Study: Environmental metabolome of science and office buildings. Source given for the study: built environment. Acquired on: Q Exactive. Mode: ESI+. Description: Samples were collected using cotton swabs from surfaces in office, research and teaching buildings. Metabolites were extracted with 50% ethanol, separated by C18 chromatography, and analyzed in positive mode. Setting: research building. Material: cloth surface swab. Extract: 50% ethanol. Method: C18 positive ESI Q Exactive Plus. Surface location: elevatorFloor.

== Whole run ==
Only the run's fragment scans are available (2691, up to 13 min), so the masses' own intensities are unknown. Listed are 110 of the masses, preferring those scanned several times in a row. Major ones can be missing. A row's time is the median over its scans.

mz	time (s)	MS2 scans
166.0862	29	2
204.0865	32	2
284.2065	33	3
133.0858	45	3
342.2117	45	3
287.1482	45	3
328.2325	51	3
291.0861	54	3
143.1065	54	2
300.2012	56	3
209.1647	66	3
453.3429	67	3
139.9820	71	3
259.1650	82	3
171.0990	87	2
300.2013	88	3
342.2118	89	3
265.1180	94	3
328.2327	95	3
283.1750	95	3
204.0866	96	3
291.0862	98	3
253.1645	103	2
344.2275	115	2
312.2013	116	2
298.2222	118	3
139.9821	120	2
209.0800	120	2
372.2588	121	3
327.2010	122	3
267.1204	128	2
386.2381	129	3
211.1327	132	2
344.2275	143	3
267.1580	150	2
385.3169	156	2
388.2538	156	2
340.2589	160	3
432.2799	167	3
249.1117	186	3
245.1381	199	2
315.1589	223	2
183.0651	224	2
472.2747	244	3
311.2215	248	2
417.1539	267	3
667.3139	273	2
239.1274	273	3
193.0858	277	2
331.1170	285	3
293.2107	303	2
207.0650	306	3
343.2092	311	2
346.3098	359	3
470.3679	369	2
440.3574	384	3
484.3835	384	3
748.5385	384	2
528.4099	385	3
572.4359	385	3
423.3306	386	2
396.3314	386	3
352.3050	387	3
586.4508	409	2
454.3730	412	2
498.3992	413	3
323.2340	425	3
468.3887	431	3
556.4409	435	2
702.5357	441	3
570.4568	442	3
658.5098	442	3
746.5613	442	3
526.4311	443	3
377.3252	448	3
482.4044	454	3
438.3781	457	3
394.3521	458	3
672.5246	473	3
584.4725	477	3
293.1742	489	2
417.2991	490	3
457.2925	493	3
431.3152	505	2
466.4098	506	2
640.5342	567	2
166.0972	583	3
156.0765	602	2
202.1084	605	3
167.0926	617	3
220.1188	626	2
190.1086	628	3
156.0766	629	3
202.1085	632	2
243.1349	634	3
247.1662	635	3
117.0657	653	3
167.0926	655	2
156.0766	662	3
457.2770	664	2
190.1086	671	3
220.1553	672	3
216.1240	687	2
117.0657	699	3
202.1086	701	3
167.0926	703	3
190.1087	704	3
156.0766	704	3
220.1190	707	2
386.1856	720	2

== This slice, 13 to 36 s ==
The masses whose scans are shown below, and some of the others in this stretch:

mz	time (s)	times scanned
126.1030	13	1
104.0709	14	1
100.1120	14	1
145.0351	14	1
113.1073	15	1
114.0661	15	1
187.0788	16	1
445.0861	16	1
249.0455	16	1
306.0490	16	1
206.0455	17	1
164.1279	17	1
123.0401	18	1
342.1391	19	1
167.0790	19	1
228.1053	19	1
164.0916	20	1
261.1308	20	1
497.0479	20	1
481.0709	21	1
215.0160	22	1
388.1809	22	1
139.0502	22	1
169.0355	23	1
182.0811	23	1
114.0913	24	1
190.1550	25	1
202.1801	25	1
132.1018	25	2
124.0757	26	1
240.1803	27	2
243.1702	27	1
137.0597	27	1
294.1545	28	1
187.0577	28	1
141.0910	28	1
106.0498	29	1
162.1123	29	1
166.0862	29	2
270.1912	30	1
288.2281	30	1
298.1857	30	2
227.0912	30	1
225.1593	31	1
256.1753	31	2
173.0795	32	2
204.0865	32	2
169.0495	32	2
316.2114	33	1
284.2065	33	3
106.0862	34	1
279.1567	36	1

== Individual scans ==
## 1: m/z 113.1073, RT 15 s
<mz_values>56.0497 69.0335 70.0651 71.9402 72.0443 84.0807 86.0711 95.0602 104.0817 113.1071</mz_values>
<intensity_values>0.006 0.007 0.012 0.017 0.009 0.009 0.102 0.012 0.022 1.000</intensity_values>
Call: Best ion formula, uncertain: C6H13N2+.

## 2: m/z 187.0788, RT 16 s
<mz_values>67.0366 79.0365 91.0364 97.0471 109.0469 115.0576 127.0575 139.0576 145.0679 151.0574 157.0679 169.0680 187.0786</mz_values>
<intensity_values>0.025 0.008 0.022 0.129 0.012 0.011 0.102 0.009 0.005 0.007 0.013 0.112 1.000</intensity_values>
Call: Precursor loses H2O to 169.0680, C2H4O2 to 127.0575.

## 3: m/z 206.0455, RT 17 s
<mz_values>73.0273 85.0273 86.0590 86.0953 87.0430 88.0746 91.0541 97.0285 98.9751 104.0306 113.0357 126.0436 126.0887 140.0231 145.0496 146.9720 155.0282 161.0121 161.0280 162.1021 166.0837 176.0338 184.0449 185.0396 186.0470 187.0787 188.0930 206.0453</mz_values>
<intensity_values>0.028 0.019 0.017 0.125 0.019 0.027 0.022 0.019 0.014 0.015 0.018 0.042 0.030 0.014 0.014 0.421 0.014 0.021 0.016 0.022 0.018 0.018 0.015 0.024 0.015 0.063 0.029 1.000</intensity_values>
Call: Best ion formula, uncertain: C5H13NNaO4S+.
Possible structures for C5H13NO4S [M+Na]+ (probability): choline sulfate, C[N+](C)(C)CCOS(=O)(=O)[O-] (0.47); other (0.53)
Peak assignments: 73.0273 C3H5O2+; 86.0590 C4H8NO+; 87.0430 C4H7O2+; 88.0746 C4H10NO+ loss of CH3NaO3S; 97.0285 C5H5O2+; 126.0887 C5H13NNaO+ loss of SO3; 146.9720 C2H4NaO4S+ loss of C3H9N; 206.0453 C5H13NNaO4S+ (precursor)

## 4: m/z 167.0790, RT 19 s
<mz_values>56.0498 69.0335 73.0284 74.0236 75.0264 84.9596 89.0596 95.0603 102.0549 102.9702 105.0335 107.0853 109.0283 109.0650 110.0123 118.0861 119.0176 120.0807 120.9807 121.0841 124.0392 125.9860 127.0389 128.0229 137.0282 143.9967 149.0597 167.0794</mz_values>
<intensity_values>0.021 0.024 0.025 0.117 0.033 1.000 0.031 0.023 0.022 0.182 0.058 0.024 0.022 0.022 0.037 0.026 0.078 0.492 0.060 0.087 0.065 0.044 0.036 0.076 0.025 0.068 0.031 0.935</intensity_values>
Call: Ion formula C6H12N2NaO2+; adduct and structure open. Another ion of the same compound would help confirm this. Much of the strong signal is not assigned to this ion.

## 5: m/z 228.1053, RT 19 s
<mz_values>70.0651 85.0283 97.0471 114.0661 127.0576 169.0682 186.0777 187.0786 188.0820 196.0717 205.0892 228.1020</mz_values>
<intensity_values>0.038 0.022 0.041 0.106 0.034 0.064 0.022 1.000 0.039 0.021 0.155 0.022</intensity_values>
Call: By mass alone: 114.0661 C4H8N3O+. Ranked ion formulas (unconfirmed): C11H18NO2S+ 0.32.

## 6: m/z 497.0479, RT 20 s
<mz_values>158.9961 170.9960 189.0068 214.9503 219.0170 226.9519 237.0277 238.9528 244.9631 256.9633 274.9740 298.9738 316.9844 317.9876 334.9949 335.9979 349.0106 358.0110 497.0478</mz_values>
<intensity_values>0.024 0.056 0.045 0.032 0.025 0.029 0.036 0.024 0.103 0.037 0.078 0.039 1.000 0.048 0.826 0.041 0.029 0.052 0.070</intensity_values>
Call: Reads as iron adduct ion (FeC18H21N2O11+).

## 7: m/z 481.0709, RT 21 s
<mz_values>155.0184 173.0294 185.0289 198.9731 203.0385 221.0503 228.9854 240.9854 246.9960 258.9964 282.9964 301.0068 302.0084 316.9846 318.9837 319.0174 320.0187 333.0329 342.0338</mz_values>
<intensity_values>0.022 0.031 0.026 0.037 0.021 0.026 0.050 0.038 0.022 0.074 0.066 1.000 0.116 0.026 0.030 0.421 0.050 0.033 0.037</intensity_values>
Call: Precursor loses C6H10O5 to 319.0174, C6H12O6 to 301.0068.

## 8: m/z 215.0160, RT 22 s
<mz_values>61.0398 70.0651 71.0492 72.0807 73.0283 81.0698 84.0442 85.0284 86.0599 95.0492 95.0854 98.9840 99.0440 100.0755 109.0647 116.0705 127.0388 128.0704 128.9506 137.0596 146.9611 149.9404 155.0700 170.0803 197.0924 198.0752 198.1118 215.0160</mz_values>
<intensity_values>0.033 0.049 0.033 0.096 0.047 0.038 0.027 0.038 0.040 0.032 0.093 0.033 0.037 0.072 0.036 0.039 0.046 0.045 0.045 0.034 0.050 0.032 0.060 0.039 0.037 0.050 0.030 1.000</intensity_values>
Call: By mass alone: 85.0284 C4H5O2+, 73.0283 C3H5O2+.

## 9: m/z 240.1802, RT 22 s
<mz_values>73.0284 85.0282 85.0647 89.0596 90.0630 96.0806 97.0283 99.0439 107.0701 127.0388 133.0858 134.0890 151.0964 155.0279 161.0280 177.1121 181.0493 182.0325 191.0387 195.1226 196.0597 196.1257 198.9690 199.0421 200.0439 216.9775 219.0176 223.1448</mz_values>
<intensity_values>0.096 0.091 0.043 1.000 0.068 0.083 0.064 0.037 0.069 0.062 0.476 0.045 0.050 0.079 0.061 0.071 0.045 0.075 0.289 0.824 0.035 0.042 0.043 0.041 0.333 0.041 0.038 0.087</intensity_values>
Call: [M+NH4]+ of C10H22O5, probably 3,6,9,12-Tetraoxatetradecan-1-ol, CCOCCOCCOCCOCCO. Likely class: Organooxygen compounds.
Possible structures for C10H22O5 [M+NH4]+ (probability): 3,6,9,12-Tetraoxatetradecan-1-ol, CCOCCOCCOCCOCCO (0.72); other (0.28)
Peak assignments: 73.0284 C3H5O2+; 85.0282 C4H5O2+; 85.0647 C5H9O+; 89.0596 C4H9O2+; 97.0283 C5H5O2+; 107.0701 C4H11O3+ from *OCCOCCO; 151.0964 C6H15O4+ from *OCCOCCOCCO; 177.1121 C8H17O4+; 195.1226 C8H19O5+ loss of C2H7N

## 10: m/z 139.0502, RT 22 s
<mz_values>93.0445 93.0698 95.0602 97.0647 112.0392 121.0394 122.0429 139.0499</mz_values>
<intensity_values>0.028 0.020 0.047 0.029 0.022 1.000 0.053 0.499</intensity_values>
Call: [M+H]+ of C6H6N2O2, probably Urocanic acid, O=C(O)C=Cc1cnc[nH]1.
Possible structures for C6H6N2O2 [M+H]+ (probability): Urocanic acid, O=C(O)C=Cc1cnc[nH]1 (0.78); other (0.22)
Peak assignments: 95.0602 C5H7N2+ loss of CO2; 121.0394 C6H5N2O+ loss of H2O; 139.0499 C6H7N2O2+ (precursor)

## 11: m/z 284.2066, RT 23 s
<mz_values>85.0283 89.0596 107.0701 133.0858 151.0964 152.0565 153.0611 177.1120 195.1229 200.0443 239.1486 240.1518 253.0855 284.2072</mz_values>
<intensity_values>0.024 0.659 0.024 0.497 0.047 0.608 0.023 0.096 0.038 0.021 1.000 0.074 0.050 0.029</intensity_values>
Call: Best ion formula, uncertain: C12H30NO6+.
Possible structures for C12H26O6 [M+NH4]+ (probability): 3,6,9,12,15-Pentaoxaheptadecan-1-ol, CCOCCOCCOCCOCCOCCO (0.26); other (0.74)
Peak assignments: 89.0596 C4H9O2+; 133.0858 C6H13O3+; 151.0964 C6H15O4+ loss of C6H15NO2; 239.1486 C10H23O6+ loss of C2H7N; 284.2072 C12H30NO6+ (precursor)

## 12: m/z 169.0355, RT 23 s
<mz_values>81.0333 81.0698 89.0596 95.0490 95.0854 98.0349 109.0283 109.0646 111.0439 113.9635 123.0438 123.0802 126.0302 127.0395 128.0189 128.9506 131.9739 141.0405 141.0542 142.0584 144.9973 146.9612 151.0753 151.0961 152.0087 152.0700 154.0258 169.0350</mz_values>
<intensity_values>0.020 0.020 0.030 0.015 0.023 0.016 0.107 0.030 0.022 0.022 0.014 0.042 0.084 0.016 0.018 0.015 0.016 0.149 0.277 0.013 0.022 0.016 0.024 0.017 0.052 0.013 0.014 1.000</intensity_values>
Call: C5H5N4O3+; most likely C5H4N4O3 as [M+H]+. No structure assigned.

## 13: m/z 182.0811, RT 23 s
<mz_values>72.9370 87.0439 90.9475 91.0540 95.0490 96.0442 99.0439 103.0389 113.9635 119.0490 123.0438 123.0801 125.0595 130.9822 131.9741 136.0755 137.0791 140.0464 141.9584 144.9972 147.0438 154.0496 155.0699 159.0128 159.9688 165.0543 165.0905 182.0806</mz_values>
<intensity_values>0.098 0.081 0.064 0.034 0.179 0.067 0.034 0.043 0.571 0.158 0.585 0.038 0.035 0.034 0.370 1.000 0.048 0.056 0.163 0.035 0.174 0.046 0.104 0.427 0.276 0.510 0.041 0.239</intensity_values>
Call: [M+H]+ of C9H11NO3, probably Tyrosine, NC(Cc1ccc(O)cc1)C(=O)O.
Possible structures for C9H11NO3 [M+H]+ (probability): Tyrosine, NC(Cc1ccc(O)cc1)C(=O)O (0.76); other (0.24)
Peak assignments: 87.0439 C4H7O2+ loss of C5H5NO; 95.0490 C6H7O+ from *c1ccc(O)cc1; 96.0442 C5H6NO+ loss of C4H6O2; 103.0389 C4H7O3+ loss of C5H5N; 119.0490 C8H7O+ loss of CH5NO2; 123.0438 C7H7O2+ loss of C2H5NO; 136.0755 C8H10NO+ tyrosine immonium; 147.0438 C9H7O2+ loss of H2O + NH3; 154.0496 C7H8NO3+ loss of C2H4; 155.0699 C8H11O3+ loss of HCN; 165.0543 C9H9O3+ loss of NH3; 182.0806 C9H12NO3+ (precursor)

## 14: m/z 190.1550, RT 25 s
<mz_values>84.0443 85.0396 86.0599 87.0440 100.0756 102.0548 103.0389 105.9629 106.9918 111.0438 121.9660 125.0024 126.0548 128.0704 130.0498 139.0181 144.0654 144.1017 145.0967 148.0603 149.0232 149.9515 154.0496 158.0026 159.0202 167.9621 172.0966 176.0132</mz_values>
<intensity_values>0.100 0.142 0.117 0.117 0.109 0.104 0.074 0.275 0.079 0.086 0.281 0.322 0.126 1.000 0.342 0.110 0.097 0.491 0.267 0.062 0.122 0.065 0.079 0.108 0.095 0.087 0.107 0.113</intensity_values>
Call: Precursor loses C2H7N to 145.0967. By mass alone: 145.0967 C6H13N2O2+, 144.1017 C7H14NO2+, 102.0548 C4H8NO2+, 100.0756 C5H10NO+, 87.0440 C4H7O2+, 86.0599 C4H8NO+.

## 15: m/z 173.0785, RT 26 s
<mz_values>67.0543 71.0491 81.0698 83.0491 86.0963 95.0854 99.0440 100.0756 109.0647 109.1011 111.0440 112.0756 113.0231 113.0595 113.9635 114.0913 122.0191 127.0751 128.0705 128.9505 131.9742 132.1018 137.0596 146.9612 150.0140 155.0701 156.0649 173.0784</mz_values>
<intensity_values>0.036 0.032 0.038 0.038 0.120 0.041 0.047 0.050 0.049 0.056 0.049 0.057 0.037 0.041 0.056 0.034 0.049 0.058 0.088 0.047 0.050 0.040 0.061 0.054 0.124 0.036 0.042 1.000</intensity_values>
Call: By mass alone: 128.0705 C6H10NO2+, 113.0231 C5H5O3+, 100.0756 C5H10NO+, 99.0440 C5H7O2+.

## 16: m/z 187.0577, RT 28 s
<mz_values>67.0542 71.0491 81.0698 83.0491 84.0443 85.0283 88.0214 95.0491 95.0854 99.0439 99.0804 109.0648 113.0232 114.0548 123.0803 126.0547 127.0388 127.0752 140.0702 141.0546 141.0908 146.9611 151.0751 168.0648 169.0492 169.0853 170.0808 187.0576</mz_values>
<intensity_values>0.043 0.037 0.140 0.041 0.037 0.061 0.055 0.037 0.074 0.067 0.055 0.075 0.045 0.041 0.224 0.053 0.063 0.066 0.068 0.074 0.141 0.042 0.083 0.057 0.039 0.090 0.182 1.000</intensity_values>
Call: Best ion formula, uncertain: C6H12NaO5+. The call may need more than this one scan.

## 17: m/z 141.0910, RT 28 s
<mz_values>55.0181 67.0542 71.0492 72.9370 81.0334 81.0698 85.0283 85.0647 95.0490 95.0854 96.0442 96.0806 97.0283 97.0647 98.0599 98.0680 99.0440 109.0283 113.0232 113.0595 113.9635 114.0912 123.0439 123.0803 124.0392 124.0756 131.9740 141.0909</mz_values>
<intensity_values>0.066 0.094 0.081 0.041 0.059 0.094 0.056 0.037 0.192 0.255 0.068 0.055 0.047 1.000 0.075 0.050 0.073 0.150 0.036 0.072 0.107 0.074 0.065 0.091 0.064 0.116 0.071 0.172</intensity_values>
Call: Ion formula C8H13O2+; adduct and structure open. A better scan would help confirm this.
Peak assignments: 55.0181 C3H3O+ loss of C5H10O; 67.0542 C5H7+ loss of C3H6O2; 71.0492 C4H7O+ loss of C4H6O; 81.0334 C5H5O+ loss of C3H8O; 81.0698 C6H9+ loss of C2H4O2; 85.0283 C4H5O2+ loss of C4H8; 95.0490 C6H7O+ loss of C2H6O; 95.0854 C7H11+ loss of CH2O2; 97.0283 C5H5O2+ loss of C3H8; 97.0647 C6H9O+ loss of C2H4O; 99.0440 C5H7O2+ loss of C3H6; 113.0595 C6H9O2+ loss of C2H4; 123.0803 C8H11O+ loss of H2O; 141.0909 C8H13O2+ (precursor)

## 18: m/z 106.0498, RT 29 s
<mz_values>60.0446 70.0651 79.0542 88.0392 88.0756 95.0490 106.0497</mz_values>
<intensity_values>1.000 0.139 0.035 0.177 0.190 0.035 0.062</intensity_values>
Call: Tentatively SERINE, NC(CO)C(=O)O or a related isomer (C3H7NO3, [M+H]+). Likely class: Carboxylic acids and derivatives.
Possible structures for C3H7NO3 [M+H]+ (probability): SERINE, NC(CO)C(=O)O (0.42); other (0.58)
Peak assignments: 60.0446 C2H6NO+ loss of CH2O2; 88.0392 C3H6NO2+ loss of H2O; 106.0497 C3H8NO3+ (precursor)

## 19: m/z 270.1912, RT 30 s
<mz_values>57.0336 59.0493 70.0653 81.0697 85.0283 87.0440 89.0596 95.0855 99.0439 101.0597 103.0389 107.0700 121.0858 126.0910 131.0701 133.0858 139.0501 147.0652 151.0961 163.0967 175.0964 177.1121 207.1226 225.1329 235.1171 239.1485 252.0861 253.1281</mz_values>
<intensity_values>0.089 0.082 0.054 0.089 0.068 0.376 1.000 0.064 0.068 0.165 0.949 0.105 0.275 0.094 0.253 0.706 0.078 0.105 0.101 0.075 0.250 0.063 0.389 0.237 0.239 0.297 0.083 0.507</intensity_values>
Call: Best ion formula, uncertain: C11H28NO6+. Another ion of the same compound would help confirm this.
Peak assignments: 57.0336 C3H5O+; 59.0493 C3H7O+; 81.0697 C6H9+; 85.0283 C4H5O2+; 87.0440 C4H7O2+; 89.0596 C4H9O2+; 95.0855 C7H11+; 99.0439 C5H7O2+; 101.0597 C5H9O2+; 103.0389 C4H7O3+; 107.0700 C4H11O3+ loss of C7H17NO3; 121.0858 C5H13O3+ loss of C6H15NO3; 131.0701 C6H11O3+; 133.0858 C6H13O3+; 147.0652 C6H11O4+; 151.0961 C6H15O4+ loss of C5H13NO2; 175.0964 C8H15O4+; 177.1121 C8H17O4+; 207.1226 C9H19O5+; 225.1329 C9H21O6+ loss of C2H7N; 239.1485 C10H23O6+ loss of CH5N

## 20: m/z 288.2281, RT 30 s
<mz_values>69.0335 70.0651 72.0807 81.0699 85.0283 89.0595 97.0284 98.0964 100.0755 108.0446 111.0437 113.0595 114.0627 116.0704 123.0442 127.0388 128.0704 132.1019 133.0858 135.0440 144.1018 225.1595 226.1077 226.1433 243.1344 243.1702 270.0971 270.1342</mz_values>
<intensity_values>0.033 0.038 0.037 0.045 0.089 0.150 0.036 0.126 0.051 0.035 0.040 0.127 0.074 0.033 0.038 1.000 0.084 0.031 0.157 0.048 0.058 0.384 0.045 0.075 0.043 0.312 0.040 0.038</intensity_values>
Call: Precursor loses C2H7N to 243.1702. By mass alone: 144.1018 C7H14NO2+, 133.0858 C6H13O3+, 128.0704 C6H10NO2+, 113.0595 C6H9O2+, 100.0755 C5H10NO+, 98.0964 C6H12N+, 89.0595 C4H9O2+, 85.0283 C4H5O2+. Often a marker: 133.0858 (polyethylene glycol unit), 89.0595 (polyethylene glycol unit); isomers are possible.

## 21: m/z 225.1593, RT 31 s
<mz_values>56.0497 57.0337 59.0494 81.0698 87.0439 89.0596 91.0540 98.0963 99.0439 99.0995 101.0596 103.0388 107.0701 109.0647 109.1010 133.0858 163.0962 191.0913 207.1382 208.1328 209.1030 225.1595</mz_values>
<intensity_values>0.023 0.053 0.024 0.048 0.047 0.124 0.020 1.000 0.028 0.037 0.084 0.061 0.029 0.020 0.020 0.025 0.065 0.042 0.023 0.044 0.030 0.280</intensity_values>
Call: C12H21N2O2+; most likely C12H20N2O2 as [M+H]+. No structure assigned.
Peak assignments: 57.0337 C3H5O+ loss of C9H16N2O; 81.0698 C6H9+ loss of C6H12N2O2; 87.0439 C4H7O2+ loss of C8H14N2; 98.0963 C6H12N+ loss of C6H9NO2; 101.0596 C5H9O2+ loss of C7H12N2; 208.1328 C12H18NO2+ loss of NH3; 225.1595 C12H21N2O2+ (precursor)

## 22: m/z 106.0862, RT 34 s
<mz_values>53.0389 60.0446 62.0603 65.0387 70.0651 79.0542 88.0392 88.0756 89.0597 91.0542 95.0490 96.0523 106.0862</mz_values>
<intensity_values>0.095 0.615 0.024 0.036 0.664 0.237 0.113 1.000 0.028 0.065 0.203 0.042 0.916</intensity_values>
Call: [M+H]+ of C4H11NO2, probably Diethanolamine, OCCNCCO. Likely class: Organonitrogen compounds.
Possible structures for C4H11NO2 [M+H]+ (probability): Diethanolamine, OCCNCCO (0.84); other (0.16)
Peak assignments: 53.0389 C4H5+ loss of 2 H2O + NH3; 60.0446 C2H6NO+ loss of C2H6O; 70.0651 C4H8N+ loss of 2 H2O; 88.0756 C4H10NO+ loss of H2O; 106.0862 C4H12NO2+ (precursor)

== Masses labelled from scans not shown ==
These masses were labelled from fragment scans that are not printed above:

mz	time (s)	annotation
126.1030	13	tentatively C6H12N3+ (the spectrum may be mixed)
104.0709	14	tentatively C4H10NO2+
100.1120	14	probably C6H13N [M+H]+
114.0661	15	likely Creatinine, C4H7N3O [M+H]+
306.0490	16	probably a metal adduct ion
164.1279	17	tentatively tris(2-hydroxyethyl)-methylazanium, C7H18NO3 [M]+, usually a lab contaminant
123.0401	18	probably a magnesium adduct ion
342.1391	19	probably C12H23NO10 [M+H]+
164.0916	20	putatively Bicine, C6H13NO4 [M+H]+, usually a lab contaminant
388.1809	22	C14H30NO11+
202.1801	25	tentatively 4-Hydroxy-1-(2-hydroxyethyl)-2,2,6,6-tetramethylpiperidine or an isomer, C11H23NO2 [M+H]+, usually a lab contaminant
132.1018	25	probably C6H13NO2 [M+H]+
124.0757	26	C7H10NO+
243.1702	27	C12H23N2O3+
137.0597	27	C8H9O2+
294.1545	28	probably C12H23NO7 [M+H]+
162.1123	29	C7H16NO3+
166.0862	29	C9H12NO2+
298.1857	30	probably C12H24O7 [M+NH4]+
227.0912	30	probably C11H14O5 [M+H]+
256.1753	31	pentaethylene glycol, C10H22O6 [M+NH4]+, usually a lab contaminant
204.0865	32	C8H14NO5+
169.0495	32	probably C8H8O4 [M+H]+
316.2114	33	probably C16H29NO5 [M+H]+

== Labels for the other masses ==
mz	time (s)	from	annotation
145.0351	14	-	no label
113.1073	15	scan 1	tentatively C6H13N2+
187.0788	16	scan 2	no label
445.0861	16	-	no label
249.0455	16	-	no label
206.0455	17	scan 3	tentatively C5H13NNaO4S+
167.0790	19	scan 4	probably C6H12N2NaO2+ (the spectrum may be mixed)
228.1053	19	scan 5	no label
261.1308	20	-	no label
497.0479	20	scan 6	probably an iron adduct ion
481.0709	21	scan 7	no label
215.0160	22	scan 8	no label
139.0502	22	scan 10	likely Urocanic acid, C6H6N2O2 [M+H]+
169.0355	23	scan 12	probably C5H4N4O3 [M+H]+
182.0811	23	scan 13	likely Tyrosine, C9H11NO3 [M+H]+
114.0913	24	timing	probably [M+H-H2O]+ of the molecule that gives 132.1018 (C6H13NO2)
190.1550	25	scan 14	no label
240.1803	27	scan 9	likely 3,6,9,12-Tetraoxatetradecan-1-ol, C10H22O5 [M+NH4]+, usually a lab contaminant
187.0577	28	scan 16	tentatively C6H12NaO5+
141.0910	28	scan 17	probably C8H13O2+
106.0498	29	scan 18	tentatively SERINE or an isomer, C3H7NO3 [M+H]+
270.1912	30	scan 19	tentatively C11H28NO6+
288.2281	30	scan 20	no label
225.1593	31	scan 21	probably C12H20N2O2 [M+H]+
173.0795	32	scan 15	no label
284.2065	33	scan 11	tentatively C12H30NO6+
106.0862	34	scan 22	likely Diethanolamine, C4H11NO2 [M+H]+, usually a lab contaminant
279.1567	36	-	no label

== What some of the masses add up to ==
- At 25 s, 2 masses probably come from one molecule, C6H13NO2: 132.1018 [M+H]+ and 114.0913 [M+H-H2O]+.